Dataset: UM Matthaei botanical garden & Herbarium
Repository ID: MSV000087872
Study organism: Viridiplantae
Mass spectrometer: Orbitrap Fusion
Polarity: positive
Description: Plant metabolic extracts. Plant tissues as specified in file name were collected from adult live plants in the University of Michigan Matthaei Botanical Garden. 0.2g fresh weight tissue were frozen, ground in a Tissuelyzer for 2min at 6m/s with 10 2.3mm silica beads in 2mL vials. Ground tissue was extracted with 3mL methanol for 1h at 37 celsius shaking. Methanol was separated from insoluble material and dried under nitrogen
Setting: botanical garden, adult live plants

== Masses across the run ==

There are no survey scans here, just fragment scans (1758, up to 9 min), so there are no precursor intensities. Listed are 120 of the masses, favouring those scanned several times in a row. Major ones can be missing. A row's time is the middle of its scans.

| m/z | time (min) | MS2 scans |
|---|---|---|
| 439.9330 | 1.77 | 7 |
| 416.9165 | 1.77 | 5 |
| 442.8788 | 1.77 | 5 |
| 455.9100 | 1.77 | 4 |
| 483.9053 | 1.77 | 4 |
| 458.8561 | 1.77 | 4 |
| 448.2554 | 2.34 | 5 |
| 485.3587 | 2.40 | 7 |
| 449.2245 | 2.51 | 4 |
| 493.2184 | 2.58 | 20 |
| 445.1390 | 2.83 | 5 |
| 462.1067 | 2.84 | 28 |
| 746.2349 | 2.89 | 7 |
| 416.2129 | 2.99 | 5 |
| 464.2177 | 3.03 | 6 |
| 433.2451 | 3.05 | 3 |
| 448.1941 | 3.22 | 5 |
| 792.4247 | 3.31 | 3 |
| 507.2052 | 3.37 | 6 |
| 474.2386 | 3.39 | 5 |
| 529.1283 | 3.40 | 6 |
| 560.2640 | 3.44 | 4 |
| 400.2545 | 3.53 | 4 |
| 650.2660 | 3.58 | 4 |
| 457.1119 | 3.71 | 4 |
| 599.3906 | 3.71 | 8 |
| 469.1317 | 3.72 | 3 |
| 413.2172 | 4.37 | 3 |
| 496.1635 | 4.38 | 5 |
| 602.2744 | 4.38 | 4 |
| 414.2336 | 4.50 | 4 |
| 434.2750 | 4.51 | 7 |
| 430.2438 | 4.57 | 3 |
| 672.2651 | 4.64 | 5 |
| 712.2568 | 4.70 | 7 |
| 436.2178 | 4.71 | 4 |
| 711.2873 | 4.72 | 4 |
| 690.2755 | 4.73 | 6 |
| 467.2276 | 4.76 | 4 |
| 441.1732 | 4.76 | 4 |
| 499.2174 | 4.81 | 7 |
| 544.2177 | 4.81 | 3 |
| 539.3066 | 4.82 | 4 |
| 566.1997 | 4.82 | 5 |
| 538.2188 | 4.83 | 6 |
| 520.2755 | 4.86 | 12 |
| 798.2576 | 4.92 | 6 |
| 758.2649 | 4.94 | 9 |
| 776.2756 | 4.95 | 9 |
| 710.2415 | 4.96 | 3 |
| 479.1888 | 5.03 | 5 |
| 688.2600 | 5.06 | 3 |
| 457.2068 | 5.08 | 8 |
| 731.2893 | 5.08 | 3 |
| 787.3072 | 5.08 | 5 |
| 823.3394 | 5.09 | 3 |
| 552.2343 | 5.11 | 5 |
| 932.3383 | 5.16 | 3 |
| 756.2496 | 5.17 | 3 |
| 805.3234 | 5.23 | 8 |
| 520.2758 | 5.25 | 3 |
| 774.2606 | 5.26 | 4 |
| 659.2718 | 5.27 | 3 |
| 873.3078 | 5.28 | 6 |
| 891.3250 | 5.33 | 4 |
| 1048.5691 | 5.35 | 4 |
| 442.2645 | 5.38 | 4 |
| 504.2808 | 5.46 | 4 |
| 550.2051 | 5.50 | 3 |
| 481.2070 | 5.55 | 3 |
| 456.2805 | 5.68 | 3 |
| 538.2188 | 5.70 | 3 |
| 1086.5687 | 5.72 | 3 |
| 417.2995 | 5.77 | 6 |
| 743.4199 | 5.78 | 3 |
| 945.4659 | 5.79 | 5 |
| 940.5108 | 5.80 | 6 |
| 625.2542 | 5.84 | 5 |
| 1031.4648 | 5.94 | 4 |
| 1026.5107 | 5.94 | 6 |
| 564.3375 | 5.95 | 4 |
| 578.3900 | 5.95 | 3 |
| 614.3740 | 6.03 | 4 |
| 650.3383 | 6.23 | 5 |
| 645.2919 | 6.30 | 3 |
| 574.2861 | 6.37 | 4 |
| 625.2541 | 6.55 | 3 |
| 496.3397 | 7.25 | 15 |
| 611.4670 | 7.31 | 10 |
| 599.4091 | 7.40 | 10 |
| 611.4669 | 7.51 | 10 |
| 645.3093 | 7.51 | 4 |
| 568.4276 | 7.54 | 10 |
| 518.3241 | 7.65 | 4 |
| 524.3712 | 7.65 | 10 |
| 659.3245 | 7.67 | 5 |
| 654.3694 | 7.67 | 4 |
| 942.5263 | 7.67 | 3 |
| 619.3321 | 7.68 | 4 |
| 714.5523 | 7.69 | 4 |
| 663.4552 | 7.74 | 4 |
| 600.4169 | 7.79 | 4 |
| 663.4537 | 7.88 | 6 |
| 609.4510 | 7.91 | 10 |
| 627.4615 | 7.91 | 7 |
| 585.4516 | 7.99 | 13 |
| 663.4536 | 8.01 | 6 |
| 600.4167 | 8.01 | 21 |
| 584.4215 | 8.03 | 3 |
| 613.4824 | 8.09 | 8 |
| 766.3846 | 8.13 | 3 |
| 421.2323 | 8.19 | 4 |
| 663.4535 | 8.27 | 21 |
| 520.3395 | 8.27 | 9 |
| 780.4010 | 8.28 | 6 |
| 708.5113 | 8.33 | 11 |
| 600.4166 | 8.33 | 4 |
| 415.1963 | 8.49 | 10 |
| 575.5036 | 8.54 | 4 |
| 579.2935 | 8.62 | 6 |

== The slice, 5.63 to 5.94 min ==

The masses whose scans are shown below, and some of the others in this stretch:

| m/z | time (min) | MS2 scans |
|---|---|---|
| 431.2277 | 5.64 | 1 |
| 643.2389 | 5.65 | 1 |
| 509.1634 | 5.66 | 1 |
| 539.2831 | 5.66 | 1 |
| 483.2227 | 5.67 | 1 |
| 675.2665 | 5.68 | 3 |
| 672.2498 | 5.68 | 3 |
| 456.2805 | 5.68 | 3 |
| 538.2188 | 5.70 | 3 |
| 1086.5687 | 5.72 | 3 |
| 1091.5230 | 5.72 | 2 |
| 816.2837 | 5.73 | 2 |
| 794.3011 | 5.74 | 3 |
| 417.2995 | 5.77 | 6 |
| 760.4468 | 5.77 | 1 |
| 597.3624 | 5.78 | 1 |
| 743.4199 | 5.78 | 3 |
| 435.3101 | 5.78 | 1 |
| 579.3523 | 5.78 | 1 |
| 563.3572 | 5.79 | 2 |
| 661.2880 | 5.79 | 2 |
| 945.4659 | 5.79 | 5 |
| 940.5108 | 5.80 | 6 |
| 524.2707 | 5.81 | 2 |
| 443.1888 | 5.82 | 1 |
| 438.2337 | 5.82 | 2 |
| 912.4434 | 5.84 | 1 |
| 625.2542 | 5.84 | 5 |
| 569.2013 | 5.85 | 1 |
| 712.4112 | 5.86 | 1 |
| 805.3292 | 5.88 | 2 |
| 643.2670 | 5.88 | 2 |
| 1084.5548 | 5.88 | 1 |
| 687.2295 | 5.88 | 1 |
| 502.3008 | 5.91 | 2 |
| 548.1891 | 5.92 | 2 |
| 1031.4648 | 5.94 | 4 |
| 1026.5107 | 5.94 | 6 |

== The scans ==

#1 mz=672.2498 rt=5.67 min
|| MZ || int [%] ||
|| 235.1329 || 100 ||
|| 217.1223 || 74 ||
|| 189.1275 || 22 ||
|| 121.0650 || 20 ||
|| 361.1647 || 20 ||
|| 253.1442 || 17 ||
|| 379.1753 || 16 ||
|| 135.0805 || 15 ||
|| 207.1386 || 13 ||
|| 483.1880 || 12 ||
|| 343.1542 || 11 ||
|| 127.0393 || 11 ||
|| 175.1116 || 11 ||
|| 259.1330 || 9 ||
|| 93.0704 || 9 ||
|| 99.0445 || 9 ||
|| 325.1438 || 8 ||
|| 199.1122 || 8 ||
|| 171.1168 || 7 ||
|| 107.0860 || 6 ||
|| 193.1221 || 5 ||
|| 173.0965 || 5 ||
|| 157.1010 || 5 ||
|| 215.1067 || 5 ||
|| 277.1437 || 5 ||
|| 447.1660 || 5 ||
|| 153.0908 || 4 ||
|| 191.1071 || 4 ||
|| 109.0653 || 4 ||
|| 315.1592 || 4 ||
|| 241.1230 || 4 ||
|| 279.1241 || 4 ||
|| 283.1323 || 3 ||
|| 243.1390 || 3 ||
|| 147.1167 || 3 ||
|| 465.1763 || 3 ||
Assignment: C30H42NO16+; most likely C30H38O16 as [M+NH4]+. No structure assigned.
Peaks: 93.0704 C7H9+ | 99.0445 C5H7O2+ | 107.0860 C8H11+ | 109.0653 C7H9O+ | 121.0650 C8H9O+ | 127.0393 C6H7O3+ | 135.0805 C9H11O+ | 153.0908 C9H13O2+ | 157.1010 C12H13+ | 171.1168 C13H15+ | 173.0965 C12H13O+ | 175.1116 C12H15O+ | 189.1275 C13H17O+ | 191.1071 C12H15O2+ | 193.1221 C12H17O2+ | 199.1122 C14H15O+ | 207.1386 C13H19O2+ | 215.1067 C14H15O2+ | 217.1223 C14H17O2+ | 235.1329 C14H19O3+ | 241.1230 C16H17O2+ | 253.1442 C14H21O4+ | 259.1330 C16H19O3+ | 277.1437 C16H21O4+ | 315.1592 C19H23O4+ | 325.1438 C20H21O4+ | 343.1542 C20H23O5+ | 361.1647 C20H25O6+ | 379.1753 C20H27O7+ | 447.1660 C23H27O9+ | 483.1880 C23H31O11+

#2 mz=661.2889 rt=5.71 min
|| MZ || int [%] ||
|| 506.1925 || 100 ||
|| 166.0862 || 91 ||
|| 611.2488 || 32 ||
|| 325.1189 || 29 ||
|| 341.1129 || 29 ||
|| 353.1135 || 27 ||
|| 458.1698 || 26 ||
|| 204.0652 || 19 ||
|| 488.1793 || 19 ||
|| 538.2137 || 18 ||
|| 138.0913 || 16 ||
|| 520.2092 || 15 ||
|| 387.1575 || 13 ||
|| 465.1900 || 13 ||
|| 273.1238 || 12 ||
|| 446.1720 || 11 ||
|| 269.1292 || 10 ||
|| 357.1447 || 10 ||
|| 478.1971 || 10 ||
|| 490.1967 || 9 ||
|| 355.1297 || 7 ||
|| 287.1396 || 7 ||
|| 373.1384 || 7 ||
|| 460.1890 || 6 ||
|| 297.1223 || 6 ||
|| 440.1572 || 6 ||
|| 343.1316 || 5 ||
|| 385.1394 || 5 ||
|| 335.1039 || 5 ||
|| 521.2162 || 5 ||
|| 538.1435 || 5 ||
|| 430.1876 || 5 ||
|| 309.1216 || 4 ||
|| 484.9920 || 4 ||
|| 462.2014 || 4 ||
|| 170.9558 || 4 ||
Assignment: C35H41N4O9+; most likely C35H40N4O9 as [M+H]+. No structure assigned. Class: Tetrapyrroles and derivatives.
Peaks: 138.0913 C8H12NO+ | 166.0862 C9H12NO2+ | 204.0652 C11H10NO3+ | 269.1292 C16H17N2O2+ | 273.1238 C15H17N2O3+ | 287.1396 C16H19N2O3+ | 325.1189 C18H17N2O4+ | 335.1039 C19H15N2O4+ | 341.1129 C18H17N2O5+ | 353.1135 C19H17N2O5+ | 355.1297 C19H19N2O5+ | 357.1447 C19H21N2O5+ | 385.1394 C20H21N2O6+ | 387.1575 C23H21N3O3+• | 430.1876 C23H28NO7+ | 446.1720 C25H24N3O5+ | 458.1698 C23H26N2O8+• | 465.1900 C25H27N3O6+• | 478.1971 C26H28N3O6+ | 488.1793 C24H28N2O9+• | 490.1967 C27H28N3O6+ | 506.1925 C27H28N3O7+ | 520.2092 C28H30N3O7+

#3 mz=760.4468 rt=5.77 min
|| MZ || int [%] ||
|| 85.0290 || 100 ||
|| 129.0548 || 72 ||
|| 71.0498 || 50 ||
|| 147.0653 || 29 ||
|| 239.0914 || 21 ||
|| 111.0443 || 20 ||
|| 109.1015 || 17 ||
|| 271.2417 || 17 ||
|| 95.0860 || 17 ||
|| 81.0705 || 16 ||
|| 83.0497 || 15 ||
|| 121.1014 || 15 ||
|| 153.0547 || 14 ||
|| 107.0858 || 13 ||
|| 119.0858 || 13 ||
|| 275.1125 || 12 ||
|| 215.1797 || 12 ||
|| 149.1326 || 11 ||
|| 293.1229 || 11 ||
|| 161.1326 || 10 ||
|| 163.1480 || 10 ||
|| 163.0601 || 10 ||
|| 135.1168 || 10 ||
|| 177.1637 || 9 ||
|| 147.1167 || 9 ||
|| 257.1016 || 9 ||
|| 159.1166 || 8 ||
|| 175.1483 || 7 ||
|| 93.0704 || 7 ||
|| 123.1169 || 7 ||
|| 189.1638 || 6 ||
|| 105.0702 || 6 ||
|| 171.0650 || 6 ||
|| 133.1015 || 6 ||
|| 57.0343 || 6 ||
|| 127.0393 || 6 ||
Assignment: C38H66NO14+; most likely C38H62O14 as [M+NH4]+. No structure assigned. Class: Prenol lipids.
Peaks: 57.0343 C3H5O+ | 71.0498 C4H7O+ | 81.0705 C6H9+ | 83.0497 C5H7O+ | 85.0290 C4H5O2+ | 93.0704 C7H9+ | 95.0860 C7H11+ | 105.0702 C8H9+ | 107.0858 C8H11+ | 109.1015 C8H13+ | 111.0443 C6H7O2+ | 119.0858 C9H11+ | 121.1014 C9H13+ | 123.1169 C9H15+ | 127.0393 C6H7O3+ | 129.0548 C6H9O3+ | 133.1015 C10H13+ | 135.1168 C10H15+ | 147.0653 C6H11O4+ | 147.1167 C11H15+ | 149.1326 C11H17+ | 153.0547 C8H9O3+ | 159.1166 C12H15+ | 161.1326 C12H17+ | 163.0601 C6H11O5+ | 163.1480 C12H19+ | 171.0650 C8H11O4+ | 175.1483 C13H19+ | 177.1637 C13H21+ | 189.1638 C14H21+ | 215.1797 C16H23+ | 239.0914 C12H15O5+ | 257.1016 C12H17O6+ | 271.2417 C20H31+ | 275.1125 C12H19O7+ | 293.1229 C12H21O8+

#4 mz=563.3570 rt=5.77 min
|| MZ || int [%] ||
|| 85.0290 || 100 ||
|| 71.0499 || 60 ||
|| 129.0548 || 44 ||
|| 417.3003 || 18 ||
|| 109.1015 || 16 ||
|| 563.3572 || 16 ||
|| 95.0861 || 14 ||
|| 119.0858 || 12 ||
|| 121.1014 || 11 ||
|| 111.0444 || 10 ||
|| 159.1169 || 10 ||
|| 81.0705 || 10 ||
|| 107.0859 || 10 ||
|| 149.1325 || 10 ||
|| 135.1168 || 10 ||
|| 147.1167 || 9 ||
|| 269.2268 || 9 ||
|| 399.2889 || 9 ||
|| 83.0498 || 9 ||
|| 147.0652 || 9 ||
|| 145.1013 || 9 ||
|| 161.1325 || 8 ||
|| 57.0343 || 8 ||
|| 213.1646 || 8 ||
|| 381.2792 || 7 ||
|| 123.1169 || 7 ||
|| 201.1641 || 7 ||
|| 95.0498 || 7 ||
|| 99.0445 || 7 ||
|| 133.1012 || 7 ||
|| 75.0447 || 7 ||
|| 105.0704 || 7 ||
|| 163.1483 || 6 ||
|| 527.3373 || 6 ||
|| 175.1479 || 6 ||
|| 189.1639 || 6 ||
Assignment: The ion is C32H51O8+.
Peaks: 57.0343 C3H5O+ | 71.0499 C4H7O+ | 75.0447 C3H7O2+ | 81.0705 C6H9+ | 83.0498 C5H7O+ | 85.0290 C4H5O2+ | 95.0498 C6H7O+ | 95.0861 C7H11+ | 99.0445 C5H7O2+ | 105.0704 C8H9+ | 107.0859 C8H11+ | 109.1015 C8H13+ | 111.0444 C6H7O2+ | 119.0858 C9H11+ | 121.1014 C9H13+ | 123.1169 C9H15+ | 129.0548 C6H9O3+ | 133.1012 C10H13+ | 135.1168 C10H15+ | 145.1013 C11H13+ | 147.0652 C6H11O4+ | 147.1167 C11H15+ | 149.1325 C11H17+ | 159.1169 C12H15+ | 161.1325 C12H17+ | 163.1483 C12H19+ | 175.1479 C13H19+ | 189.1639 C14H21+ | 201.1641 C15H21+ | 213.1646 C16H21+ | 269.2268 C20H29+ | 381.2792 C26H37O2+ | 399.2889 C26H39O3+ | 417.3003 C26H41O4+ | 527.3373 C32H47O6+ (loss of 2 H2O) | 563.3572 precursor

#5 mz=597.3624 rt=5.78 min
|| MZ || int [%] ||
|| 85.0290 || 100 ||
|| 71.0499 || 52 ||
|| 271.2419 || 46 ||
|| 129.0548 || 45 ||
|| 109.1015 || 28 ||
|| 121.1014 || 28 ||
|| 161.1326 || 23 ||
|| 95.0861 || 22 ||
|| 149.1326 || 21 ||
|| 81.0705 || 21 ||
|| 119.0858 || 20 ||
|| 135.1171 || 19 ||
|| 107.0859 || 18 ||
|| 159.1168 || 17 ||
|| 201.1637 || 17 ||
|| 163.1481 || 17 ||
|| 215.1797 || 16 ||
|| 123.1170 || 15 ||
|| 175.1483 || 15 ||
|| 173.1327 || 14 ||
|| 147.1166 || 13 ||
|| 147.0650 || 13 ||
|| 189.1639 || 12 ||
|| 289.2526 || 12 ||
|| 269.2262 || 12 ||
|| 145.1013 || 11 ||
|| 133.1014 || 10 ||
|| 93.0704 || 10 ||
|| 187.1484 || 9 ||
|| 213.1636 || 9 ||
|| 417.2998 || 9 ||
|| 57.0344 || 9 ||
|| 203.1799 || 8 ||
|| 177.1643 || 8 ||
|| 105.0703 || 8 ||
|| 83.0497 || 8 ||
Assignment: The ion is C32H53O10+.
Peaks: 57.0344 C3H5O+ | 71.0499 C4H7O+ | 81.0705 C6H9+ | 83.0497 C5H7O+ | 85.0290 C4H5O2+ | 93.0704 C7H9+ | 95.0861 C7H11+ | 105.0703 C8H9+ | 107.0859 C8H11+ | 109.1015 C8H13+ | 119.0858 C9H11+ | 121.1014 C9H13+ | 123.1170 C9H15+ | 129.0548 C6H9O3+ | 133.1014 C10H13+ | 135.1171 C10H15+ | 145.1013 C11H13+ | 147.0650 C6H11O4+ | 147.1166 C11H15+ | 149.1326 C11H17+ | 159.1168 C12H15+ | 161.1326 C12H17+ | 163.1481 C12H19+ | 173.1327 C13H17+ | 175.1483 C13H19+ | 177.1643 C13H21+ | 187.1484 C14H19+ | 189.1639 C14H21+ | 201.1637 C15H21+ | 203.1799 C15H23+ | 213.1636 C16H21+ | 215.1797 C16H23+ | 269.2262 C20H29+ | 271.2419 C20H31+ | 289.2526 C20H33O+ | 417.2998 C26H41O4+

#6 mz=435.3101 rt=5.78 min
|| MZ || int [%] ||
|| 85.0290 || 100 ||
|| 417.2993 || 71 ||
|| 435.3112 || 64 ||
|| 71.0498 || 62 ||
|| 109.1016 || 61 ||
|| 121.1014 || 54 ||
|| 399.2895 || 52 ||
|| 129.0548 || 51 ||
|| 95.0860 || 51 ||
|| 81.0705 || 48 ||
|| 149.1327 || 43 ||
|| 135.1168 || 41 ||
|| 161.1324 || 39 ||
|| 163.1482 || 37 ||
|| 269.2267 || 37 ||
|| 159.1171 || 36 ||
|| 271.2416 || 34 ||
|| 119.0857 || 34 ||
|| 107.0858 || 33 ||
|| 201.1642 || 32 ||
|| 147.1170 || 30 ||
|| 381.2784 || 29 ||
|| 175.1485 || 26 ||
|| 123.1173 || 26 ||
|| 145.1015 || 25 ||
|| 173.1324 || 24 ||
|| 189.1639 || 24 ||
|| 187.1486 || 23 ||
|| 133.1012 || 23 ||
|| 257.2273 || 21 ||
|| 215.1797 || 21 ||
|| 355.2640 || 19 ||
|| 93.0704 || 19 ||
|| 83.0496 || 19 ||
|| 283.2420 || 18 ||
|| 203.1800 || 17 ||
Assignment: The ion is C26H43O5+.
Peaks: 71.0498 C4H7O+ | 81.0705 C6H9+ | 83.0496 C5H7O+ | 85.0290 C4H5O2+ | 93.0704 C7H9+ | 95.0860 C7H11+ | 107.0858 C8H11+ | 109.1016 C8H13+ | 119.0857 C9H11+ | 121.1014 C9H13+ | 123.1173 C9H15+ | 129.0548 C6H9O3+ | 133.1012 C10H13+ | 135.1168 C10H15+ | 145.1015 C11H13+ | 147.1170 C11H15+ | 149.1327 C11H17+ | 159.1171 C12H15+ | 161.1324 C12H17+ | 163.1482 C12H19+ | 173.1324 C13H17+ | 175.1485 C13H19+ | 187.1486 C14H19+ | 189.1639 C14H21+ | 201.1642 C15H21+ | 203.1800 C15H23+ | 215.1797 C16H23+ | 257.2273 C19H29+ | 269.2267 C20H29+ | 271.2416 C20H31+ | 283.2420 C21H31+ | 355.2640 C24H35O2+ | 381.2784 C26H37O2+ (loss of 3 H2O) | 399.2895 C26H39O3+ (loss of 2 H2O) | 417.2993 C26H41O4+ (loss of H2O) | 435.3112 precursor

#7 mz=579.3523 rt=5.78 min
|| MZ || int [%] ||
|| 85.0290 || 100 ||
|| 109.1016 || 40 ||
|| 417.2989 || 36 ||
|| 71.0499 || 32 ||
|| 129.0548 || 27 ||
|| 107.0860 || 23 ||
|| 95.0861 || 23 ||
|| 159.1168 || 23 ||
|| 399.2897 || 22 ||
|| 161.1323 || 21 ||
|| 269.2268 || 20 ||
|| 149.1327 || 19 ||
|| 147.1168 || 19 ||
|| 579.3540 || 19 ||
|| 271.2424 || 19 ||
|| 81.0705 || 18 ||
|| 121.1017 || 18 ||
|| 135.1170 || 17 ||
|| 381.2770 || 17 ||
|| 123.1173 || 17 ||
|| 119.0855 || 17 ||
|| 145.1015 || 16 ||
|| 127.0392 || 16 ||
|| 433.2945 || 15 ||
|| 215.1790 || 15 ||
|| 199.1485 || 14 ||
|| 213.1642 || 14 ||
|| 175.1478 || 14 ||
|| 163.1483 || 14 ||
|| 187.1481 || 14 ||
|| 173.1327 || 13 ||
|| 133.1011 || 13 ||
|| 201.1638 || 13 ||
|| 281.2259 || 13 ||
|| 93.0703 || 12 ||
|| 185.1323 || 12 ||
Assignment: The ion is C32H51O9+.
Peaks: 71.0499 C4H7O+ | 81.0705 C6H9+ | 85.0290 C4H5O2+ | 93.0703 C7H9+ | 95.0861 C7H11+ | 107.0860 C8H11+ | 109.1016 C8H13+ | 119.0855 C9H11+ | 121.1017 C9H13+ | 123.1173 C9H15+ | 127.0392 C6H7O3+ | 129.0548 C6H9O3+ | 133.1011 C10H13+ | 135.1170 C10H15+ | 145.1015 C11H13+ | 147.1168 C11H15+ | 149.1327 C11H17+ | 159.1168 C12H15+ | 161.1323 C12H17+ | 163.1483 C12H19+ | 173.1327 C13H17+ | 175.1478 C13H19+ | 185.1323 C14H17+ | 187.1481 C14H19+ | 199.1485 C15H19+ | 201.1638 C15H21+ | 213.1642 C16H21+ | 215.1790 C16H23+ | 269.2268 C20H29+ | 271.2424 C20H31+ | 281.2259 C21H29+ | 399.2897 C26H39O3+ | 433.2945 C26H41O5+ | 579.3540 precursor

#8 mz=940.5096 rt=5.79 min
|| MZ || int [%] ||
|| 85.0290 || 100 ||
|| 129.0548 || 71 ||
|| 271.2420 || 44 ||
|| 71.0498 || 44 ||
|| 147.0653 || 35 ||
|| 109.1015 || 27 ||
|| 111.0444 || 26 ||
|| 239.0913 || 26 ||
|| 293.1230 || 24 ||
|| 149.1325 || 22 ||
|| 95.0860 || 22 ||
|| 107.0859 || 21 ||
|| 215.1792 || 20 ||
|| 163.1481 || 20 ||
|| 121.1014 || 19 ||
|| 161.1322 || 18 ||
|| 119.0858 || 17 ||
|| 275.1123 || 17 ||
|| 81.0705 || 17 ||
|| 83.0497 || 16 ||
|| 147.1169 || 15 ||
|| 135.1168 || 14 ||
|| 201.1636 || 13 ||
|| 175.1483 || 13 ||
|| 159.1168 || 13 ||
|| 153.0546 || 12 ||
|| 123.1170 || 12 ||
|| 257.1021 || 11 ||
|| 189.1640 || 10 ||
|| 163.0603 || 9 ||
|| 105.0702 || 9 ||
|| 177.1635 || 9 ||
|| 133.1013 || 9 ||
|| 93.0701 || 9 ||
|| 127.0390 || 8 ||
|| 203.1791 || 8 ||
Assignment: Hexsose-deoxyHexose + Hexsose-deoxyHexose + C20H32, C=CC(C)(CCC=C(C)CCC=C(C)CCC=C(C)COC1OC(COC2OC(C)C(O)C(O)C2O)C(O)C(O)C1O)OC1OC(CO)C(OC2OC(C)C(O)C(O)C2O)C(O)C1O or a close isomer (C44H74O20, [M+NH4]+). Class: Prenol lipids.
Peaks: 71.0498 C4H7O+ | 81.0705 C6H9+ | 83.0497 C5H7O+ | 85.0290 C4H5O2+ | 93.0701 C7H9+ | 95.0860 C7H11+ | 105.0702 C8H9+ | 107.0859 C8H11+ | 109.1015 C8H13+ | 111.0444 C6H7O2+ | 119.0858 C9H11+ | 121.1014 C9H13+ | 123.1170 C9H15+ | 127.0390 C6H7O3+ | 129.0548 C6H9O3+ | 133.1013 C10H13+ | 135.1168 C10H15+ | 147.0653 C6H11O4+ | 147.1169 C11H15+ | 149.1325 C11H17+ | 153.0546 C8H9O3+ | 159.1168 C12H15+ | 161.1322 C12H17+ | 163.0603 C6H11O5+ | 163.1481 C12H19+ | 175.1483 C13H19+ | 177.1635 C13H21+ | 189.1640 C14H21+ | 201.1636 C15H21+ | 203.1791 C15H23+ | 215.1792 C16H23+ | 239.0913 C12H15O5+ | 257.1021 C12H17O6+ | 271.2420 C20H31+ | 275.1123 C12H19O7+ | 293.1230 C12H21O8+

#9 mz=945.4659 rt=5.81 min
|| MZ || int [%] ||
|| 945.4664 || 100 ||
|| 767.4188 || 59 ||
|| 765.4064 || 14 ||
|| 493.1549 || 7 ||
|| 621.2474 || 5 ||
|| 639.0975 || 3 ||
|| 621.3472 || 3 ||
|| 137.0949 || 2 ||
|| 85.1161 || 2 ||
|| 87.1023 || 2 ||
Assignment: Appears at about the same time as scan 8, and together they fit one molecule, C44H74O20, as [M+NH4]+ there and [M+Na]+ here. So this ion is probably C44H74NaO20+.
Peaks: 137.0949 C7H14NaO+ | 765.4064 C38H62NaO14+ | 767.4188 C38H64NaO14+ | 945.4664 precursor

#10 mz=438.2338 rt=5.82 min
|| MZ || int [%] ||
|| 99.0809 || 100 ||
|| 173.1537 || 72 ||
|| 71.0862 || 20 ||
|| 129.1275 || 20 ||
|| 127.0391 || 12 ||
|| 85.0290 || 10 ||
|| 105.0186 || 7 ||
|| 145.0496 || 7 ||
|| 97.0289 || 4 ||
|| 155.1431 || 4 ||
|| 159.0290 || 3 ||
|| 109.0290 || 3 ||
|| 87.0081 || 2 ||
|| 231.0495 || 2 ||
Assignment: C19H36NO10+; most likely C19H32O10 as [M+NH4]+. No structure assigned.
Peaks: 71.0862 C5H11+ | 85.0290 C4H5O2+ | 99.0809 C6H11O+ | 105.0186 C3H5O4+ | 127.0391 C6H7O3+ | 129.1275 C8H17O+ | 145.0496 C6H9O4+ | 173.1537 C10H21O2+

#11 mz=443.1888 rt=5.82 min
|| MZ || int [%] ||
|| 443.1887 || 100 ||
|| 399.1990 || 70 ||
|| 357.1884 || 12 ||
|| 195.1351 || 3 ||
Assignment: Appears at about the same time as scan 10, and together they fit one molecule, C19H32O10, as [M+NH4]+ there and [M+Na]+ here. So this ion is probably C19H32NaO10+.
Peaks: 357.1884 C16H30NaO7+ (loss of C3H2O3) | 399.1990 C18H32NaO8+ (loss of CO2) | 443.1887 precursor

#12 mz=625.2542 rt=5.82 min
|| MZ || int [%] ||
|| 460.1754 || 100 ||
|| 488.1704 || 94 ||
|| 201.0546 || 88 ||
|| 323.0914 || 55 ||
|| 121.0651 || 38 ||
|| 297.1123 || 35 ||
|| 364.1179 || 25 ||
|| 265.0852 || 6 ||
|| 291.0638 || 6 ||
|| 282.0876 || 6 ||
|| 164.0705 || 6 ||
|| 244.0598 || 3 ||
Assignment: [M+H]+ of C36H36N2O8; a weak lead is Cannabisin D, COc1cc(C2c3cc(O)c(OC)cc3C=C(C(=O)NCCc3ccc(O)cc3)C2C(=O)NCCc2ccc(O)cc2)ccc1O or something close to it.
Chance of each structure for C36H36N2O8 [M+H]+: Cannabisin D, COc1cc(C2c3cc(O)c(OC)cc3C=C(C(=O)NCCc3ccc(O)cc3)C2C(=O)NCCc2ccc(O)cc2)ccc1O: 32% | COc1cc(C2c3cc(O)c(OC)cc3C(=CC(=O)NCCc3ccc(O)cc3)C2C(=O)NCCc2ccc(O)cc2)ccc1O: 8% | Grossamide or its isomer, COc1cc(C2Oc3c(OC)cc(C=CC(=O)NCCc4ccc(O)cc4)cc3C2C(=O)NCCc2ccc(O)cc2)ccc1O: 6% | Heliotropamide, COc1cc(C=C2C(=O)N(CCc3ccc(O)cc3)C(c3ccc(O)c(OC)c3)C2C(=O)NCCc2ccc(O)cc2)ccc1O: 3% | COc1cc(C=C(C(=O)NCCc2ccc(O)cc2)C(=Cc2ccc(O)c(OC)c2)C(=O)NCCc2ccc(O)cc2)ccc1O: 3% | something else: 48%
Peaks: 121.0651 C8H9O+ | 164.0705 C9H10NO2+ | 201.0546 C12H9O3+ | 297.1123 C18H17O4+ | 323.0914 C19H15O5+ | 364.1179 C21H18NO5+ | 460.1754 C27H26NO6+ | 488.1704 C28H26NO7+

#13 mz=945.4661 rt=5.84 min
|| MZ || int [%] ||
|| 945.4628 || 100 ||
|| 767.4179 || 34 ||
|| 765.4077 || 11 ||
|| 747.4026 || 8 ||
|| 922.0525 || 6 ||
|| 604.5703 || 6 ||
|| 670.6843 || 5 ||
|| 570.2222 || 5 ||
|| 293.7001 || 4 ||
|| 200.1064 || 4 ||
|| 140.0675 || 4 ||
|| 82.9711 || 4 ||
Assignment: Comes out with scan 8, and the two masses fit one molecule, C44H74O20, as [M+NH4]+ there and [M+Na]+ here. The ion is then C44H74NaO20+.

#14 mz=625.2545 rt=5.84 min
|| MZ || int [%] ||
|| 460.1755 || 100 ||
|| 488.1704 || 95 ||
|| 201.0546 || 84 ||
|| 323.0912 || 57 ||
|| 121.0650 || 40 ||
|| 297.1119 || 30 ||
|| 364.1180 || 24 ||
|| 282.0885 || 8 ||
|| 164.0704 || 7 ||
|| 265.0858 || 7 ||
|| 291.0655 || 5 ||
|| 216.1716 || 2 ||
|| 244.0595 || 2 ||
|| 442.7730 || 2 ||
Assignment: [M+H]+ of C36H36N2O8; a weak lead is Cannabisin D, COc1cc(C2c3cc(O)c(OC)cc3C=C(C(=O)NCCc3ccc(O)cc3)C2C(=O)NCCc2ccc(O)cc2)ccc1O or something close to it.
Chance of each structure for C36H36N2O8 [M+H]+: Cannabisin D, COc1cc(C2c3cc(O)c(OC)cc3C=C(C(=O)NCCc3ccc(O)cc3)C2C(=O)NCCc2ccc(O)cc2)ccc1O: 32% | COc1cc(C2c3cc(O)c(OC)cc3C(=CC(=O)NCCc3ccc(O)cc3)C2C(=O)NCCc2ccc(O)cc2)ccc1O: 8% | Grossamide or its isomer, COc1cc(C2Oc3c(OC)cc(C=CC(=O)NCCc4ccc(O)cc4)cc3C2C(=O)NCCc2ccc(O)cc2)ccc1O: 6% | Heliotropamide, COc1cc(C=C2C(=O)N(CCc3ccc(O)cc3)C(c3ccc(O)c(OC)c3)C2C(=O)NCCc2ccc(O)cc2)ccc1O: 3% | COc1cc(C=C(C(=O)NCCc2ccc(O)cc2)C(=Cc2ccc(O)c(OC)c2)C(=O)NCCc2ccc(O)cc2)ccc1O: 3% | something else: 48%
Peaks: 121.0650 C8H9O+ | 164.0704 C9H10NO2+ | 201.0546 C12H9O3+ | 265.0858 C17H13O3+ | 291.0655 C18H11O4+ | 297.1119 C18H17O4+ | 323.0912 C19H15O5+ | 364.1180 C21H18NO5+ | 460.1755 C27H26NO6+ | 488.1704 C28H26NO7+

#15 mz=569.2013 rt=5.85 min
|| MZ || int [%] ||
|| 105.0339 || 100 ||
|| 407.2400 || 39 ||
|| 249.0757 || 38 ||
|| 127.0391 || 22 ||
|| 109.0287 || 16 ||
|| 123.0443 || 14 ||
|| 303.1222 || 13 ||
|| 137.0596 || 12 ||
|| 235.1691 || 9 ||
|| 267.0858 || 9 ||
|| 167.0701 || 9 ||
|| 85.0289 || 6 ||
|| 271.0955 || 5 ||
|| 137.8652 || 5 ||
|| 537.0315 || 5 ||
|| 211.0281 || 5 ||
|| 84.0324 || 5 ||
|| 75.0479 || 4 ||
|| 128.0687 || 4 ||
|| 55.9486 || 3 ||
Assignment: Ion formula probably C30H33O11+.
Peaks: 85.0289 C4H5O2+ | 105.0339 C7H5O+ | 109.0287 C6H5O2+ | 123.0443 C7H7O2+ | 127.0391 C6H7O3+ | 137.0596 C8H9O2+ | 167.0701 C9H11O3+ | 235.1691 C15H23O2+ | 249.0757 C13H13O5+ | 267.0858 C13H15O6+ | 303.1222 C17H19O5+

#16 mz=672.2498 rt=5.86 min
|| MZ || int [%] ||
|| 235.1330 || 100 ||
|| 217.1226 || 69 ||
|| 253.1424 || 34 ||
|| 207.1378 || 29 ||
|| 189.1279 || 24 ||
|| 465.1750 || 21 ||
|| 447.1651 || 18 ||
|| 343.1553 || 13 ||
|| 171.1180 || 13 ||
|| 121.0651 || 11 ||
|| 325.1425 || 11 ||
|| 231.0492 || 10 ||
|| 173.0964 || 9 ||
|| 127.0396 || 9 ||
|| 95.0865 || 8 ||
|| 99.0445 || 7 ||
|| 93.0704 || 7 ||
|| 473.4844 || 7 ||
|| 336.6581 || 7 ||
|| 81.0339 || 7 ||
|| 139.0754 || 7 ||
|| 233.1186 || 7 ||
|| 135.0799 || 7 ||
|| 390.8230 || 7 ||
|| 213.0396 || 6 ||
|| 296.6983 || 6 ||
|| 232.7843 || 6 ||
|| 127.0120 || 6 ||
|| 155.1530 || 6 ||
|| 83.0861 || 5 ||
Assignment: C30H42NO16+; most likely C30H38O16 as [M+NH4]+. No structure assigned.
Peaks: 81.0339 C5H5O+ | 83.0861 C6H11+ | 93.0704 C7H9+ | 95.0865 C7H11+ | 99.0445 C5H7O2+ | 121.0651 C8H9O+ | 127.0396 C6H7O3+ | 135.0799 C9H11O+ | 139.0754 C8H11O2+ | 171.1180 C13H15+ | 173.0964 C12H13O+ | 189.1279 C13H17O+ | 207.1378 C13H19O2+ | 213.0396 C9H9O6+ | 217.1226 C14H17O2+ | 235.1330 C14H19O3+ | 343.1553 C20H23O5+ | 447.1651 C23H27O9+ | 465.1750 C23H29O10+

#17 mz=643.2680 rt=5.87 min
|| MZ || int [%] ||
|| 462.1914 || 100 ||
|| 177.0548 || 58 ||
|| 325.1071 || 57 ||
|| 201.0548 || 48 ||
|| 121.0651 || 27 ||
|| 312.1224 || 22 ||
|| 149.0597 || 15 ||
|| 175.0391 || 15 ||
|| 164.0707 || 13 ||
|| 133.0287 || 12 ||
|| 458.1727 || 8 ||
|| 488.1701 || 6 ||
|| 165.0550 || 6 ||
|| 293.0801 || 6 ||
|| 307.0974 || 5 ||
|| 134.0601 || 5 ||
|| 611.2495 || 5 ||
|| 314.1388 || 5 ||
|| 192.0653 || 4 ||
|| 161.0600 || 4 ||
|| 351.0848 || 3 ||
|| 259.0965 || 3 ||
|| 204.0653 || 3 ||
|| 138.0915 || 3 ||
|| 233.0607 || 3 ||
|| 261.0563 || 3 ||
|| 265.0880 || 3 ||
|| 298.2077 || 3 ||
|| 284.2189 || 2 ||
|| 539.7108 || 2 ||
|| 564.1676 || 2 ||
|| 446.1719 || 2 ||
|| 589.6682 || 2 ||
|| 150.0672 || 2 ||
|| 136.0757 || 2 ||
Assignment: [M+H]+ of C36H38N2O9; best candidate, uncertain: Cannabisin E, COc1cc(C(O)C(Oc2ccc(C=CC(=O)NCCc3ccc(O)cc3)cc2OC)C(=O)NCCc2ccc(O)cc2)ccc1O.
Chance of each structure for C36H38N2O9 [M+H]+: Cannabisin E, COc1cc(C(O)C(Oc2ccc(C=CC(=O)NCCc3ccc(O)cc3)cc2OC)C(=O)NCCc2ccc(O)cc2)ccc1O: 59% | COc1cc(C=CC(=O)NCCc2ccc(O)cc2)cc(OC(C(=O)NCCc2ccc(O)cc2)C(O)c2ccc(O)c(OC)c2)c1: 11% | something else: 30%
Peaks: 121.0651 C8H9O+ | 133.0287 C8H5O2+ | 134.0601 C8H8NO+ | 149.0597 C9H9O2+ | 164.0707 C9H10NO2+ | 165.0550 C9H9O3+ | 175.0391 C10H7O3+ | 177.0548 C10H9O3+ | 201.0548 C12H9O3+ | 307.0974 C19H15O4+ | 314.1388 C18H20NO4+ | 325.1071 C19H17O5+ | 462.1914 C27H28NO6+ | 488.1701 C28H26NO7+

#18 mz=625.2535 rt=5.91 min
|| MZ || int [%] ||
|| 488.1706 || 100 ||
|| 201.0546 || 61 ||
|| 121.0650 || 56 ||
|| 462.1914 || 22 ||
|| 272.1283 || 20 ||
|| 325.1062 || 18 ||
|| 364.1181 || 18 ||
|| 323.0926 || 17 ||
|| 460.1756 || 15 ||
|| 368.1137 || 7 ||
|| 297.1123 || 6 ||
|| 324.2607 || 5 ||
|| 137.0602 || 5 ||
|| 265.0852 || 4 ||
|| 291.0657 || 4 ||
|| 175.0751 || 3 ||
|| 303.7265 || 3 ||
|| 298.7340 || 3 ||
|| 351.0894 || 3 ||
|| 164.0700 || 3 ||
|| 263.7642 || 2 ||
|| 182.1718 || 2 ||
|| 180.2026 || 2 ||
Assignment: Comes out with scan 17, and the two masses fit one molecule, C36H38N2O9, as [M+H]+ there and [M+H-H2O]+ here. That would make the ion C36H37N2O8+.
Chance of each structure for C36H36N2O8 [M+H]+: Cannabisin D, COc1cc(C2c3cc(O)c(OC)cc3C=C(C(=O)NCCc3ccc(O)cc3)C2C(=O)NCCc2ccc(O)cc2)ccc1O: 10% | Grossamide or its isomer, COc1cc(C2Oc3c(OC)cc(C=CC(=O)NCCc4ccc(O)cc4)cc3C2C(=O)NCCc2ccc(O)cc2)ccc1O: 9% | Heliotropamide, COc1cc(C=C2C(=O)N(CCc3ccc(O)cc3)C(c3ccc(O)c(OC)c3)C2C(=O)NCCc2ccc(O)cc2)ccc1O: 5% | COc1cc(C=C(C(=O)NCCc2ccc(O)cc2)C(=Cc2ccc(O)c(OC)c2)C(=O)NCCc2ccc(O)cc2)ccc1O: 5% | COc1cc(C2c3cc(O)c(OC)cc3C(=CC(=O)NCCc3ccc(O)cc3)C2C(=O)NCCc2ccc(O)cc2)ccc1O: 5% | something else: 66%
Peaks: 121.0650 C8H9O+ | 137.0602 C8H9O2+ | 201.0546 C12H9O3+ | 272.1283 C16H18NO3+ | 297.1123 C18H17O4+ | 323.0926 C19H15O5+ | 364.1181 C21H18NO5+ | 368.1137 C20H18NO6+ | 460.1756 C27H26NO6+ | 462.1914 C27H28NO6+ | 488.1706 C28H26NO7+

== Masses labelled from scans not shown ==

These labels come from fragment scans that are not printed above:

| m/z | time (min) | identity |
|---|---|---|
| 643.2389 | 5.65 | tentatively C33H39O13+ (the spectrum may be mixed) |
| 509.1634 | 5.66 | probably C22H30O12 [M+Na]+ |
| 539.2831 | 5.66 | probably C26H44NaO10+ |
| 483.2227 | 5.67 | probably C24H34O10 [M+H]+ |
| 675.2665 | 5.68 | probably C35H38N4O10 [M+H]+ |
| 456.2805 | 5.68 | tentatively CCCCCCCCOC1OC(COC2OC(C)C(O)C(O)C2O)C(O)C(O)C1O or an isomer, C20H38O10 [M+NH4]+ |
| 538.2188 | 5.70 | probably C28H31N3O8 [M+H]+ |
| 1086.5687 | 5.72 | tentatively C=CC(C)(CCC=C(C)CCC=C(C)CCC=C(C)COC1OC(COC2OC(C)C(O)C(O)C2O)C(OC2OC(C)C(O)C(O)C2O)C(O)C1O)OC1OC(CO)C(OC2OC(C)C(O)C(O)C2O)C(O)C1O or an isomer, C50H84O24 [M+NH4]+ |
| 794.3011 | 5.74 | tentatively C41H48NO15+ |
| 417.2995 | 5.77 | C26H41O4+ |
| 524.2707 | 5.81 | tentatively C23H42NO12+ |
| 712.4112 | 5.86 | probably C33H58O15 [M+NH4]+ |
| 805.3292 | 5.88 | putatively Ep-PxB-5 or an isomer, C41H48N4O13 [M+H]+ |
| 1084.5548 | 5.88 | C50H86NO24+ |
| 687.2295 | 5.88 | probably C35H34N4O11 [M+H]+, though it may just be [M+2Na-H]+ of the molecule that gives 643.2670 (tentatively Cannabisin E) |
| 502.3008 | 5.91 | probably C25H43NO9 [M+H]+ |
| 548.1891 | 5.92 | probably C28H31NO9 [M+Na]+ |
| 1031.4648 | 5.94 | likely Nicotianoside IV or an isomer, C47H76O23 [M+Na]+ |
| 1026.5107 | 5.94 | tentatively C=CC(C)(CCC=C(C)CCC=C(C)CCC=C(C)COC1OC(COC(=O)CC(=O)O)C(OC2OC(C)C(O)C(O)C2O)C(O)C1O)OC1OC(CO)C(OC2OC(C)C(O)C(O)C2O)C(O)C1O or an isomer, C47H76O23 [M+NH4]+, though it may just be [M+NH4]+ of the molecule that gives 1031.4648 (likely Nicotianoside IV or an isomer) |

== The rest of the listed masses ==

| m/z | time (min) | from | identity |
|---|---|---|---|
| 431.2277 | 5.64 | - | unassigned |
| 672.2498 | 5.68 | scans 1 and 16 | probably C30H38O16 [M+NH4]+ |
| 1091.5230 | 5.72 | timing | probably [M+Na]+ of the molecule that gives 1086.5687 (C50H84O24) |
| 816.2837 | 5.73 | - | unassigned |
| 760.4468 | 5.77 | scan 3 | probably C38H62O14 [M+NH4]+ |
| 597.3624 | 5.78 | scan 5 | C32H53O10+ |
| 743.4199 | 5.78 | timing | probably [M+H]+ of the molecule that gives 760.4468 (C38H62O14) |
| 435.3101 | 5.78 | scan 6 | C26H43O5+ |
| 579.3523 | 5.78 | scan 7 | C32H51O9+ |
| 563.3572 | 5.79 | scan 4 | C32H51O8+ |
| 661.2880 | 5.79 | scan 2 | probably C35H40N4O9 [M+H]+ |
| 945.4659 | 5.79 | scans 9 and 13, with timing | probably [M+Na]+ of the molecule that gives 940.5108 (C44H74O20) |
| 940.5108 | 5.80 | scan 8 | Hexsose-deoxyHexose + Hexsose-deoxyHexose + C20H32 or an isomer, C44H74O20 [M+NH4]+ |
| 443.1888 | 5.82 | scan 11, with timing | probably [M+Na]+ of the molecule that gives 438.2337 (C19H32O10) |
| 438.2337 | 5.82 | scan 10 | probably C19H32O10 [M+NH4]+ |
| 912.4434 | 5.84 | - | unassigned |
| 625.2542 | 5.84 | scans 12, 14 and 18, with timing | tentatively Cannabisin D or an isomer, C36H36N2O8 [M+H]+, though it may just be [M+H-H2O]+ of the molecule that gives 643.2670 (tentatively Cannabisin E) |
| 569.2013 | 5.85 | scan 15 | tentatively C30H33O11+ |
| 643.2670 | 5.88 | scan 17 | tentatively Cannabisin E, C36H38N2O9 [M+H]+ |

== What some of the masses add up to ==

- At 5.72 min, 2 masses probably come from one molecule, tentatively C=CC(C)(CCC=C(C)CCC=C(C)CCC=C(C)COC1OC(COC2OC(C)C(O)C(O)C2O)C(OC2OC(C)C(O)C(O)C2O)C(O)C1O)OC1OC(CO)C(OC2OC(C)C(O)C(O)C2O)C(O)C1O or an isomer (C50H84O24): 1086.5687 [M+NH4]+ and 1091.5230 [M+Na]+.
- At 5.77 min, 2 masses probably come from one molecule, C38H62O14: 760.4468 [M+NH4]+ and 743.4199 [M+H]+.
- At 5.80 min, 2 masses probably come from one molecule, Hexsose-deoxyHexose + Hexsose-deoxyHexose + C20H32 or an isomer (C44H74O20): 940.5108 [M+NH4]+ and 945.4659 [M+Na]+.
- At 5.82 min, 2 masses probably come from one molecule, C19H32O10: 438.2337 [M+NH4]+ and 443.1888 [M+Na]+.